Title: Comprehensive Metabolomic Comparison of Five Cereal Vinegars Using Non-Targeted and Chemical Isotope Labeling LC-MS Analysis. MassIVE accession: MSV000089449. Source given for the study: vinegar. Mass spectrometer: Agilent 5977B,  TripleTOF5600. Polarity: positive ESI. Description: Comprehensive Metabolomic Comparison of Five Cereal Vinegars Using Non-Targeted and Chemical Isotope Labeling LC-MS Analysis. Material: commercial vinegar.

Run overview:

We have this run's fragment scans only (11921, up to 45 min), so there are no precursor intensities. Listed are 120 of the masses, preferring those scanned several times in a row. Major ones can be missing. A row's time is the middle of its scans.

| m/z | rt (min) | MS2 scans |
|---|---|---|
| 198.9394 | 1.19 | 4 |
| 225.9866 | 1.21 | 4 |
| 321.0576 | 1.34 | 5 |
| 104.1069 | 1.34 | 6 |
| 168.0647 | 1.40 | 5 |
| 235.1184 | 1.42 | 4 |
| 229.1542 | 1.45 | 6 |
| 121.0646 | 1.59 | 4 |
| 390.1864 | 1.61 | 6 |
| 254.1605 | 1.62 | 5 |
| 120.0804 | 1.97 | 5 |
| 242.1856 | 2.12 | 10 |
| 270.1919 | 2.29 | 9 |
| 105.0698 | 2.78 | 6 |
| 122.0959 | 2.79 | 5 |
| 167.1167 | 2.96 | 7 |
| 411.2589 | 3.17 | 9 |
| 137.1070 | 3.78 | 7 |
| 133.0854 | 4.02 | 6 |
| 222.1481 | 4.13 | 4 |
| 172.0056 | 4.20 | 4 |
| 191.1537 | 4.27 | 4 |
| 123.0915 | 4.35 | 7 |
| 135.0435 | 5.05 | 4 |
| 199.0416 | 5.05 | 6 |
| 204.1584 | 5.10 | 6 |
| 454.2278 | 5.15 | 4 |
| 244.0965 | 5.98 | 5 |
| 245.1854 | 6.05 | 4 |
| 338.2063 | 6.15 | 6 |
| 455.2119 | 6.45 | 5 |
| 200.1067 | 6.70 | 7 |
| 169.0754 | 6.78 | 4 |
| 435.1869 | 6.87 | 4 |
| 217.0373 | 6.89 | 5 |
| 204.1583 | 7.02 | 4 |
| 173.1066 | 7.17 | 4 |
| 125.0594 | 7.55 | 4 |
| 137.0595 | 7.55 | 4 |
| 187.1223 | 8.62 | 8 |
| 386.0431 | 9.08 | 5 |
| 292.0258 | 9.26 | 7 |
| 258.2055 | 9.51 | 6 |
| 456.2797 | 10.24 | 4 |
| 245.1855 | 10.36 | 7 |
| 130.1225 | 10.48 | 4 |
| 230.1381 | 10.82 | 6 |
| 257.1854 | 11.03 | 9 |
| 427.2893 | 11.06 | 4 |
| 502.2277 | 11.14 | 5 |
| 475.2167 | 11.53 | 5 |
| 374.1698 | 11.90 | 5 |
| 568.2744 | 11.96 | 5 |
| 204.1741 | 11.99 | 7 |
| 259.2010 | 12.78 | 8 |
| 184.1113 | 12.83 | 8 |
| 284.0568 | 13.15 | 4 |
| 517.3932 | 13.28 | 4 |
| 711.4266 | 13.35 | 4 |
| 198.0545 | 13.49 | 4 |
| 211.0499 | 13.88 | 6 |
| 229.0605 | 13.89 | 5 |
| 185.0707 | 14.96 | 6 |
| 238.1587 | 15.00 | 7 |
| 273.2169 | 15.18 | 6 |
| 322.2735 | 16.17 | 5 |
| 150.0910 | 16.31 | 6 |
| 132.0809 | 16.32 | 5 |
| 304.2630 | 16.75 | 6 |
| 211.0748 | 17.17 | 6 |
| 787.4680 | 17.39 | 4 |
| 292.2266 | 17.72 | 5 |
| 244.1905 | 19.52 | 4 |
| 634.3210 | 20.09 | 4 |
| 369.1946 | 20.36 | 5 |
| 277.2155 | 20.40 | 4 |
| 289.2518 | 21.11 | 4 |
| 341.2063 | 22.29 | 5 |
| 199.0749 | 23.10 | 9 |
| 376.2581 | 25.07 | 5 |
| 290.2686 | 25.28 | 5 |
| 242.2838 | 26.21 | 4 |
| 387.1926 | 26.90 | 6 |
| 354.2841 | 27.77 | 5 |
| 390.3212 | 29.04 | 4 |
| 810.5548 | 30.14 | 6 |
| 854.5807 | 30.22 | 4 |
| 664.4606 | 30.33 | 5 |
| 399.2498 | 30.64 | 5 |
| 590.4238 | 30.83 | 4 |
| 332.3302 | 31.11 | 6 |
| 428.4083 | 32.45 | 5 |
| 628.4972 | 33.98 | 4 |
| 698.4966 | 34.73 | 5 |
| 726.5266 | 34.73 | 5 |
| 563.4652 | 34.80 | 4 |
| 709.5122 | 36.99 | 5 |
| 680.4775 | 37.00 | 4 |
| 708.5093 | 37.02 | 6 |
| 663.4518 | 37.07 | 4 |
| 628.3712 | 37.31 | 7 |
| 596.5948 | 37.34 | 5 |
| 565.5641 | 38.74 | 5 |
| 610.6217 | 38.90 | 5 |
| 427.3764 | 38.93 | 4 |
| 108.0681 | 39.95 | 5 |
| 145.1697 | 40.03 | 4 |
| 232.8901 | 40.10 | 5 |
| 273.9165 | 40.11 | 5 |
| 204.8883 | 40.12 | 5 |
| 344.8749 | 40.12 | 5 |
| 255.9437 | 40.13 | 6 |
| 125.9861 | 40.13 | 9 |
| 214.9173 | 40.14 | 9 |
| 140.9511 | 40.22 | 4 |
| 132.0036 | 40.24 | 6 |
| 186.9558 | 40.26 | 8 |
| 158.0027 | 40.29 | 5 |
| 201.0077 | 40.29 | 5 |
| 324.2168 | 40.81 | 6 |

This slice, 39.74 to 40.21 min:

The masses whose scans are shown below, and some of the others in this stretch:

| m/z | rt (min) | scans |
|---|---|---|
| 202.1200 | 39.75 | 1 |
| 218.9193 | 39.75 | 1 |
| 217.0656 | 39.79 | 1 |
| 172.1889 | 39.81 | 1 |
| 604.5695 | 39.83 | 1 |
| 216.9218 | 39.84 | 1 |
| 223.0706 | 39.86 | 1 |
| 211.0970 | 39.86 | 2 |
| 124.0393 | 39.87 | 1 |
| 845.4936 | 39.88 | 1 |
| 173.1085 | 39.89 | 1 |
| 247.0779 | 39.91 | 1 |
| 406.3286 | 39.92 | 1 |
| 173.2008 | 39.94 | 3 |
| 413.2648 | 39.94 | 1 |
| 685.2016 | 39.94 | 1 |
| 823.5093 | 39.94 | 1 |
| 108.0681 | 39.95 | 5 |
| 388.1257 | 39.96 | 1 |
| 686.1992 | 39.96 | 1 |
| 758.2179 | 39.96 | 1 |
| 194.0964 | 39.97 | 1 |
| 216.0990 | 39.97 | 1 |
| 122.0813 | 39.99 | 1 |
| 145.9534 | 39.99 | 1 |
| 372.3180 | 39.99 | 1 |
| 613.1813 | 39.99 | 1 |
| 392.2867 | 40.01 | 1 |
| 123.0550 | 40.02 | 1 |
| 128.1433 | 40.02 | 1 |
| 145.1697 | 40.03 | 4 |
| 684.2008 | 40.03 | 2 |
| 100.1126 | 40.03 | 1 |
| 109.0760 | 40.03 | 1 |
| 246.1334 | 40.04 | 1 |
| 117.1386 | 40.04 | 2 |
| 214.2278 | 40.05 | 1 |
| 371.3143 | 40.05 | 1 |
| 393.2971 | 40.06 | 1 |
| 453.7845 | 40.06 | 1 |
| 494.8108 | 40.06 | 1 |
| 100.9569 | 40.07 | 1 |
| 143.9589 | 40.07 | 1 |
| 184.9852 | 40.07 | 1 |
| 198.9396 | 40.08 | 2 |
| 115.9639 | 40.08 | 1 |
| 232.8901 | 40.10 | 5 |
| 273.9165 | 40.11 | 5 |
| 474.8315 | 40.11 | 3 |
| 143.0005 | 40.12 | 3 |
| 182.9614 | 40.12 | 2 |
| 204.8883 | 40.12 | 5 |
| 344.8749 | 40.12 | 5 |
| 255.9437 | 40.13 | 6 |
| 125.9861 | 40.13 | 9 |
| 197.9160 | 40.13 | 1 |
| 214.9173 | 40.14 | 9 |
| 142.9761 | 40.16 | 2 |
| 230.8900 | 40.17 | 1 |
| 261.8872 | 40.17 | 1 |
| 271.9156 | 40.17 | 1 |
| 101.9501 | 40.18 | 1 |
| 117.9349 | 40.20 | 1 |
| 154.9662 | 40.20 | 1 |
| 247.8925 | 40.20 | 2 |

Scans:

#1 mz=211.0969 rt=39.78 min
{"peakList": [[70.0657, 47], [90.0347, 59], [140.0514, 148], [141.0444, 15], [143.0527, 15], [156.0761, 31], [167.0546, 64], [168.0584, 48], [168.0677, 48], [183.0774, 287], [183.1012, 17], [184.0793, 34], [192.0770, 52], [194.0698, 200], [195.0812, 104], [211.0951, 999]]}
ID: By mass alone: 141.0444 C9H5N2+, 90.0347 C6H4N+, 70.0657 C4H8N+. Commonly read as 70.0657 (proline immonium), though other structures fit.

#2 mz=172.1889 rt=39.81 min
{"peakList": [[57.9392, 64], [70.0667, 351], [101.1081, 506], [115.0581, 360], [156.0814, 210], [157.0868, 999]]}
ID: No confident match or formula.

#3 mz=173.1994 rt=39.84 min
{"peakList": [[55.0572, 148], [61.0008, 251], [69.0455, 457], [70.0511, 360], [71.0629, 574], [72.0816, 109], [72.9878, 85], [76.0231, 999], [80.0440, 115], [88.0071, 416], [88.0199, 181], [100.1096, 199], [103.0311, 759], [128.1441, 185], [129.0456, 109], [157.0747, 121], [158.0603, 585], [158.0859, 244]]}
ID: Best ion formula, uncertain: C10H25N2+. A better scan would help confirm this. Some main peaks are unassigned, so the spectrum may be mixed.

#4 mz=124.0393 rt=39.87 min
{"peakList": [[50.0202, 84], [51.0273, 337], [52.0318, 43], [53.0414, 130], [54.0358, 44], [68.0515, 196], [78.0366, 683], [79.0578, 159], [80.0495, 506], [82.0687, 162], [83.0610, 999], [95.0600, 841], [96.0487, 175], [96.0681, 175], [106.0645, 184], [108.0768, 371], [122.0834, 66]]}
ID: Likely formula C6H5NO2 ([M+H]+, ion C6H6NO2+).

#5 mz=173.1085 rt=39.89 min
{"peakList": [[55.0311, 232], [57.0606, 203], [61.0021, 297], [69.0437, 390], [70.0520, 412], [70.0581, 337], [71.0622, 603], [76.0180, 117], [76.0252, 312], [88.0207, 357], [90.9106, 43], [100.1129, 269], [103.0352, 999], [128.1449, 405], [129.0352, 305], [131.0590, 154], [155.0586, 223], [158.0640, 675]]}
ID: By mass alone: 69.0437 C3H5N2+.

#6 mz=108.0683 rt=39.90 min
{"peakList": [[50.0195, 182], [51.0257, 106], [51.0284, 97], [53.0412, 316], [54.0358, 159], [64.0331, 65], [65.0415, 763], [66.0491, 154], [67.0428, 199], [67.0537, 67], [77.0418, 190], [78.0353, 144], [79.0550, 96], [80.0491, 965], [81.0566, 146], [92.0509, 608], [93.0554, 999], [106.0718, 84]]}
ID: Neutral losses: 3 H2O to 54.0358. By mass alone: 80.0491 C5H6N+, 79.0550 C6H7+.

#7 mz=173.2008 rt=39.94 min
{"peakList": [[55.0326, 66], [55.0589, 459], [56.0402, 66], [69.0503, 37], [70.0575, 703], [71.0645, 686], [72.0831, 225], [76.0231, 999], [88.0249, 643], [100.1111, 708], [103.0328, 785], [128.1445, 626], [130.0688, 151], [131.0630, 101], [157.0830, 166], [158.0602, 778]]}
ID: Likely formula C10H24N2 ([M+H]+, ion C10H25N2+). Some main peaks are unassigned, so the spectrum may be mixed.

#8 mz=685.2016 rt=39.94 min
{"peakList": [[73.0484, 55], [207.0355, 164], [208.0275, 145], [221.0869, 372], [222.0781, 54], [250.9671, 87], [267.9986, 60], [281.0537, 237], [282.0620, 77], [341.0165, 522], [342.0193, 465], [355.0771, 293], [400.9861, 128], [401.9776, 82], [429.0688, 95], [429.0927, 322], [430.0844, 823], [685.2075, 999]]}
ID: Candidate ion formulas, none certain: C24H37N4O19+, score 0.15.

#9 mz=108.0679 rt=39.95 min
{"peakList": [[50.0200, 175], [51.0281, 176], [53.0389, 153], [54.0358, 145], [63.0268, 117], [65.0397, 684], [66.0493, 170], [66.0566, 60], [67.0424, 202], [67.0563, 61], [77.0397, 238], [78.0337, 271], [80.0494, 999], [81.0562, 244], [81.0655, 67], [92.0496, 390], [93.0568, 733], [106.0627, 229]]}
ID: Neutral losses: 3 H2O to 54.0358. By mass alone: 92.0496 C6H6N+, 80.0494 C5H6N+, 78.0337 C5H4N+, 77.0397 C6H5+, 65.0397 C5H5+, 53.0389 C4H5+.

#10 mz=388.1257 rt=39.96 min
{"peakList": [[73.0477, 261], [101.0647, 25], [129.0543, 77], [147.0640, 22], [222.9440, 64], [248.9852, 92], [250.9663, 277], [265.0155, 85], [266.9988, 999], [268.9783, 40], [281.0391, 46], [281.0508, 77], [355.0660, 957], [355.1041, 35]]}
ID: Likely siloxane background ion.

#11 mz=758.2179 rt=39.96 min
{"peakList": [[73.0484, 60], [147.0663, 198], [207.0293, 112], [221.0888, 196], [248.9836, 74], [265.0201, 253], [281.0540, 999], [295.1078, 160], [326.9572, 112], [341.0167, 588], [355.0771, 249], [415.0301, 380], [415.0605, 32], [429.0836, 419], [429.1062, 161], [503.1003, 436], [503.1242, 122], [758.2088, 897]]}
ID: Likely siloxane background ion.

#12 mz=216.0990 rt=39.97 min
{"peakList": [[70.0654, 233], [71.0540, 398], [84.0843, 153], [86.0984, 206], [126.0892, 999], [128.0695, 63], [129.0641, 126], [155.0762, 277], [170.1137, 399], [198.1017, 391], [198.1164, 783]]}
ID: Best ion formula, uncertain: C11H15NNaO2+. Another ion of the same compound would help confirm this.

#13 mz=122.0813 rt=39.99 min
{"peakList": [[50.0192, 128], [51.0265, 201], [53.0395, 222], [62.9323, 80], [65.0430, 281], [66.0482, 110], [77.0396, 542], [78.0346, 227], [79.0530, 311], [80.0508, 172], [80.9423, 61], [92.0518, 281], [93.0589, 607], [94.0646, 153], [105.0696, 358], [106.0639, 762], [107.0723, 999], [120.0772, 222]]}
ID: Unassigned.

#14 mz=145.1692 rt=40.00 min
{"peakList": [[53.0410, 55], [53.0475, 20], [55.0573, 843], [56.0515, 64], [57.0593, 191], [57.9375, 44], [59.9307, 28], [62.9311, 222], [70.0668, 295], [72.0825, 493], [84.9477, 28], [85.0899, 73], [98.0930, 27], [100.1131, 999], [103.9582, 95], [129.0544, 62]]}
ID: Likely formula C8H20N2 ([M+H]+, ion C8H21N2+). Some main peaks are unassigned, so the spectrum may be mixed.

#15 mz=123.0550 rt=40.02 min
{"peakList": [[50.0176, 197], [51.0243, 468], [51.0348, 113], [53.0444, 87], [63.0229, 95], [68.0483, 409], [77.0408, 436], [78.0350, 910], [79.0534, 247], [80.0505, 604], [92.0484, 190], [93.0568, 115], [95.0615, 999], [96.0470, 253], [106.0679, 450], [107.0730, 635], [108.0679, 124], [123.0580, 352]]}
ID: Likely formula C6H6N2O ([M+H]+, ion C6H7N2O+).

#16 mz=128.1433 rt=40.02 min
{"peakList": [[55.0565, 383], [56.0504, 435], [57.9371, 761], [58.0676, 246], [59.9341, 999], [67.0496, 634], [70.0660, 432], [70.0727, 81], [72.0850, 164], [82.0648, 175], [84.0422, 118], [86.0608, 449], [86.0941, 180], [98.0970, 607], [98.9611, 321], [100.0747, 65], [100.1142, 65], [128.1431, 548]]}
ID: Likely formula C8H17N ([M+H]+, ion C8H18N+). Some main peaks are unassigned, so the spectrum may be mixed.

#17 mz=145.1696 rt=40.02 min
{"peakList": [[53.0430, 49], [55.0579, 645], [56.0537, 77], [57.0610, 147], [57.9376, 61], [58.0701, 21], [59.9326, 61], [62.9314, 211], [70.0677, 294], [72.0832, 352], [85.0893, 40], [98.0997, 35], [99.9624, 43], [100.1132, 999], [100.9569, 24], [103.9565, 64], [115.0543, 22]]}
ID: Elutes with scan 16, and the two masses fit one molecule, C8H17N, as [M+H]+ there and [M+NH4]+ here. That would make the ion C8H21N2+.

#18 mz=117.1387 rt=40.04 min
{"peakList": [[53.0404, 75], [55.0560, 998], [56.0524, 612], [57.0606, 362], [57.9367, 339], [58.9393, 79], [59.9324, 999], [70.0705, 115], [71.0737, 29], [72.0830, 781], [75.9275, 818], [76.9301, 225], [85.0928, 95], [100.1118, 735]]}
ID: Likely formula C6H16N2 ([M+H]+, ion C6H17N2+). Some main peaks are unassigned, so the spectrum may be mixed.

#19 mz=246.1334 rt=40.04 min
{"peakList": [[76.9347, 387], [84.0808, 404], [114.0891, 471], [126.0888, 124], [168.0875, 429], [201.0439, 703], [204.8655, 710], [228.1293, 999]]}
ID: Neutral losses: C6H6 to 168.0875, C6H10O5 to 84.0808. By mass alone: 84.0808 C5H10N+. Commonly read as 84.0808 (lysine or pipecolate immonium), though other structures fit.

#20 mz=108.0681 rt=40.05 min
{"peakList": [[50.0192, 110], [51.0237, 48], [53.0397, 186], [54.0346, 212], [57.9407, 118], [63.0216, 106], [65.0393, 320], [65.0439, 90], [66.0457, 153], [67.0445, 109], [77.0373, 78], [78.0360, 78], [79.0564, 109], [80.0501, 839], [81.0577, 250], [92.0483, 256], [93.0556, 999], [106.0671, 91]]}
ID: Neutral losses: HCN to 81.0577. By mass alone: 80.0501 C5H6N+, 65.0393 C5H5+, 54.0346 C3H4N+, 53.0397 C4H5+.

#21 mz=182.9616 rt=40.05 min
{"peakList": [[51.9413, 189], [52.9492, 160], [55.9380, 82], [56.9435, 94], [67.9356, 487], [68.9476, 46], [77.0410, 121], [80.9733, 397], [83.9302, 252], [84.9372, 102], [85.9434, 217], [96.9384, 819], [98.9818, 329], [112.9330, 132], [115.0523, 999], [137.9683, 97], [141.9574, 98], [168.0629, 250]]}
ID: Likely inorganic or metal-containing ion.

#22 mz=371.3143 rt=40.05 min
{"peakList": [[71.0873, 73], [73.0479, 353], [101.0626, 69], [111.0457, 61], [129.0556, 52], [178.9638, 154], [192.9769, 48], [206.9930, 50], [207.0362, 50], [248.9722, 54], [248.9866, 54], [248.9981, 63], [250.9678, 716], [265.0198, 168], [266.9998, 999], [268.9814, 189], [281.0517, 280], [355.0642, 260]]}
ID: Likely siloxane background ion.

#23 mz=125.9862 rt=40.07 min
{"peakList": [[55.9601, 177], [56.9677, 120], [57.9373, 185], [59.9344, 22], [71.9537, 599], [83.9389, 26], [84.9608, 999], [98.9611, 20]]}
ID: Likely inorganic or metal-containing ion.

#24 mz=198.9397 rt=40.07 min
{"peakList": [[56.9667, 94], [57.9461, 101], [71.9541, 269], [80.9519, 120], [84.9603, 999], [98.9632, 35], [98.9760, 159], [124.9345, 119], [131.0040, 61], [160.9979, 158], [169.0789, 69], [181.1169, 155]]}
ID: Likely inorganic or metal-containing ion. A better scan would help confirm this.

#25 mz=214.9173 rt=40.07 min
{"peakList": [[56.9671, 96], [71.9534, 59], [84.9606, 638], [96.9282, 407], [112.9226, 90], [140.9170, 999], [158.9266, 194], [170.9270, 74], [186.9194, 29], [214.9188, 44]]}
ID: Likely inorganic or metal-containing ion.

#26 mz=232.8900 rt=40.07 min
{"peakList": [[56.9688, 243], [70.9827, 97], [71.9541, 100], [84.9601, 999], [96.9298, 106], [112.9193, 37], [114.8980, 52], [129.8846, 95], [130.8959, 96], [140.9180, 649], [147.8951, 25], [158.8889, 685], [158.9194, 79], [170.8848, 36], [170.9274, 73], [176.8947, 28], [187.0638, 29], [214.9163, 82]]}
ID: Likely inorganic or metal-containing ion.

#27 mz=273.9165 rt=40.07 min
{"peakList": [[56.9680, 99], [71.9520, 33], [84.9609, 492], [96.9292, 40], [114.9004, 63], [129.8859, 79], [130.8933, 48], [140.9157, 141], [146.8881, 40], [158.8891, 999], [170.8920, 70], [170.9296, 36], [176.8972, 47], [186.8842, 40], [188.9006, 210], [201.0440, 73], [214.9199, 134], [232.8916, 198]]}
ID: Likely inorganic or metal-containing ion.

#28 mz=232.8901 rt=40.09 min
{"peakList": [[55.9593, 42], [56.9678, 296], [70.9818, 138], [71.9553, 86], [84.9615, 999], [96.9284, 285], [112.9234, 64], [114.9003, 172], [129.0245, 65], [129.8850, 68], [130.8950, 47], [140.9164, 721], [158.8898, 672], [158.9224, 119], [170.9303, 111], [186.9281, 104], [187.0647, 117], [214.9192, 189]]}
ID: Likely inorganic or metal-containing ion.

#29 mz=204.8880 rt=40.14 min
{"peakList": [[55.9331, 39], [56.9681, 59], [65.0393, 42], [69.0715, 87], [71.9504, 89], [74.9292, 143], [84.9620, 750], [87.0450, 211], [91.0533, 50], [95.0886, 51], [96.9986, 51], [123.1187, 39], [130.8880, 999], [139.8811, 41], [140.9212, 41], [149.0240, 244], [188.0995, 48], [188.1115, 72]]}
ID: Likely inorganic or metal-containing ion.

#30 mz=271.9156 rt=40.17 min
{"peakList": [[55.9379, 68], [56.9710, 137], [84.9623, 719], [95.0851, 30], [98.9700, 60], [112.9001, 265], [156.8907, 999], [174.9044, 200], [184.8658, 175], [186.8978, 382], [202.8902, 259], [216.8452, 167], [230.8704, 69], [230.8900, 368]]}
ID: Likely inorganic or metal-containing ion.

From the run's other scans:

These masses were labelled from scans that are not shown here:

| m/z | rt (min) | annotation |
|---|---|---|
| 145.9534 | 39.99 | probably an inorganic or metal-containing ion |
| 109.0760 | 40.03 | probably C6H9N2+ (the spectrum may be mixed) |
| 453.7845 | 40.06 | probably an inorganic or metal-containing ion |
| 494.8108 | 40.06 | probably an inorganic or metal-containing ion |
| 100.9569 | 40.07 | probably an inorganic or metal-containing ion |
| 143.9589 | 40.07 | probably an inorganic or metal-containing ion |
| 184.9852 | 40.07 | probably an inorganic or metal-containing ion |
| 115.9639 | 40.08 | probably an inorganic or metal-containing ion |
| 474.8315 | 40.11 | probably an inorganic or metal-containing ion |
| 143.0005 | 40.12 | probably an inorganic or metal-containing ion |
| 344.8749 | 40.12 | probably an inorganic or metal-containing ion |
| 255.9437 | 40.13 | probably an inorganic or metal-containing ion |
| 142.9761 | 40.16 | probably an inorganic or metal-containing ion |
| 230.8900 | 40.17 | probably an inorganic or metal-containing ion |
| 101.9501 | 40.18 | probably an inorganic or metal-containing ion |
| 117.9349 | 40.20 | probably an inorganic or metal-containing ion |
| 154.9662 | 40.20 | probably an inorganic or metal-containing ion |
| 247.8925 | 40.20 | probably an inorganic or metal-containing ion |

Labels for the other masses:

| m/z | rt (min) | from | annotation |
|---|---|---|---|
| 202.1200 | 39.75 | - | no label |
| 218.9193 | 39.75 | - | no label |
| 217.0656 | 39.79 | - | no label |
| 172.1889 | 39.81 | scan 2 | no label |
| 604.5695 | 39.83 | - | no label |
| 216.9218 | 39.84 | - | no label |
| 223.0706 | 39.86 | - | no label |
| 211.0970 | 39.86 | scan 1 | no label |
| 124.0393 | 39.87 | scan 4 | probably C6H5NO2 [M+H]+ |
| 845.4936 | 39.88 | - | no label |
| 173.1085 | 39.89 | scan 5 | no label |
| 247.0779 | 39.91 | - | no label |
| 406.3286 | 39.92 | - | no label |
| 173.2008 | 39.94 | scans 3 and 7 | probably C10H24N2 [M+H]+ (the spectrum may be mixed) |
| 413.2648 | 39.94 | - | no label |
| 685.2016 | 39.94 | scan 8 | no label |
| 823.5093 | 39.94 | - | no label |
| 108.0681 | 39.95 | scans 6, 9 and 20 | no label |
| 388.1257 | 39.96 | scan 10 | probably a siloxane background ion |
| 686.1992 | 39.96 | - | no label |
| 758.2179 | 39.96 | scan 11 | probably a siloxane background ion |
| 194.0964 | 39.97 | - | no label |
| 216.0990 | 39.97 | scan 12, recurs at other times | tentatively C11H15NNaO2+ (perhaps background, or a peak's tail) |
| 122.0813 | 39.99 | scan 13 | no label |
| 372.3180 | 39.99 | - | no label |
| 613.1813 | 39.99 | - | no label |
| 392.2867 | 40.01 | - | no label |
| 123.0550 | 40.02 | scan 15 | probably C6H6N2O [M+H]+ |
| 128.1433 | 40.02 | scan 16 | probably C8H17N [M+H]+ (the spectrum may be mixed) |
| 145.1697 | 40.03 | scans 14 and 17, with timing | probably [M+NH4]+ of the molecule that gives 128.1433 (C8H17N) |
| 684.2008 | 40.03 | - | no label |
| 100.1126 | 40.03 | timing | probably [M+H-NH3]+ of the molecule that gives 117.1386 (C6H16N2) |
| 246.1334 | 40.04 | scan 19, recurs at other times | no label (perhaps background, or a peak's tail) |
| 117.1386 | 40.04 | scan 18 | probably C6H16N2 [M+H]+ (the spectrum may be mixed) |
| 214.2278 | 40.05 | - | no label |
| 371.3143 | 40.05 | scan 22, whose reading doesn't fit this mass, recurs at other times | no label (perhaps background, or a peak's tail) |
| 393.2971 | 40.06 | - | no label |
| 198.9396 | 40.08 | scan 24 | probably an inorganic or metal-containing ion |
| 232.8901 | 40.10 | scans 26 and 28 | probably an inorganic or metal-containing ion |
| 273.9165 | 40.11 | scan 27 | probably an inorganic or metal-containing ion |
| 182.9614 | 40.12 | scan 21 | probably an inorganic or metal-containing ion |
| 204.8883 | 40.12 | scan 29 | probably an inorganic or metal-containing ion |
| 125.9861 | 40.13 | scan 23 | probably an inorganic or metal-containing ion |
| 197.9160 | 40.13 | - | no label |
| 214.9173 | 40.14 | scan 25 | probably an inorganic or metal-containing ion |
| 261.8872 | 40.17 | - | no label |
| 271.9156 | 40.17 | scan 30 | probably an inorganic or metal-containing ion |

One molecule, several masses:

- At 40.02 min, 2 masses probably come from one molecule, C8H17N: 128.1433 [M+H]+ and 145.1697 [M+NH4]+.
- At 40.04 min, 2 masses probably come from one molecule, C6H16N2: 117.1386 [M+H]+ and 100.1126 [M+H-NH3]+.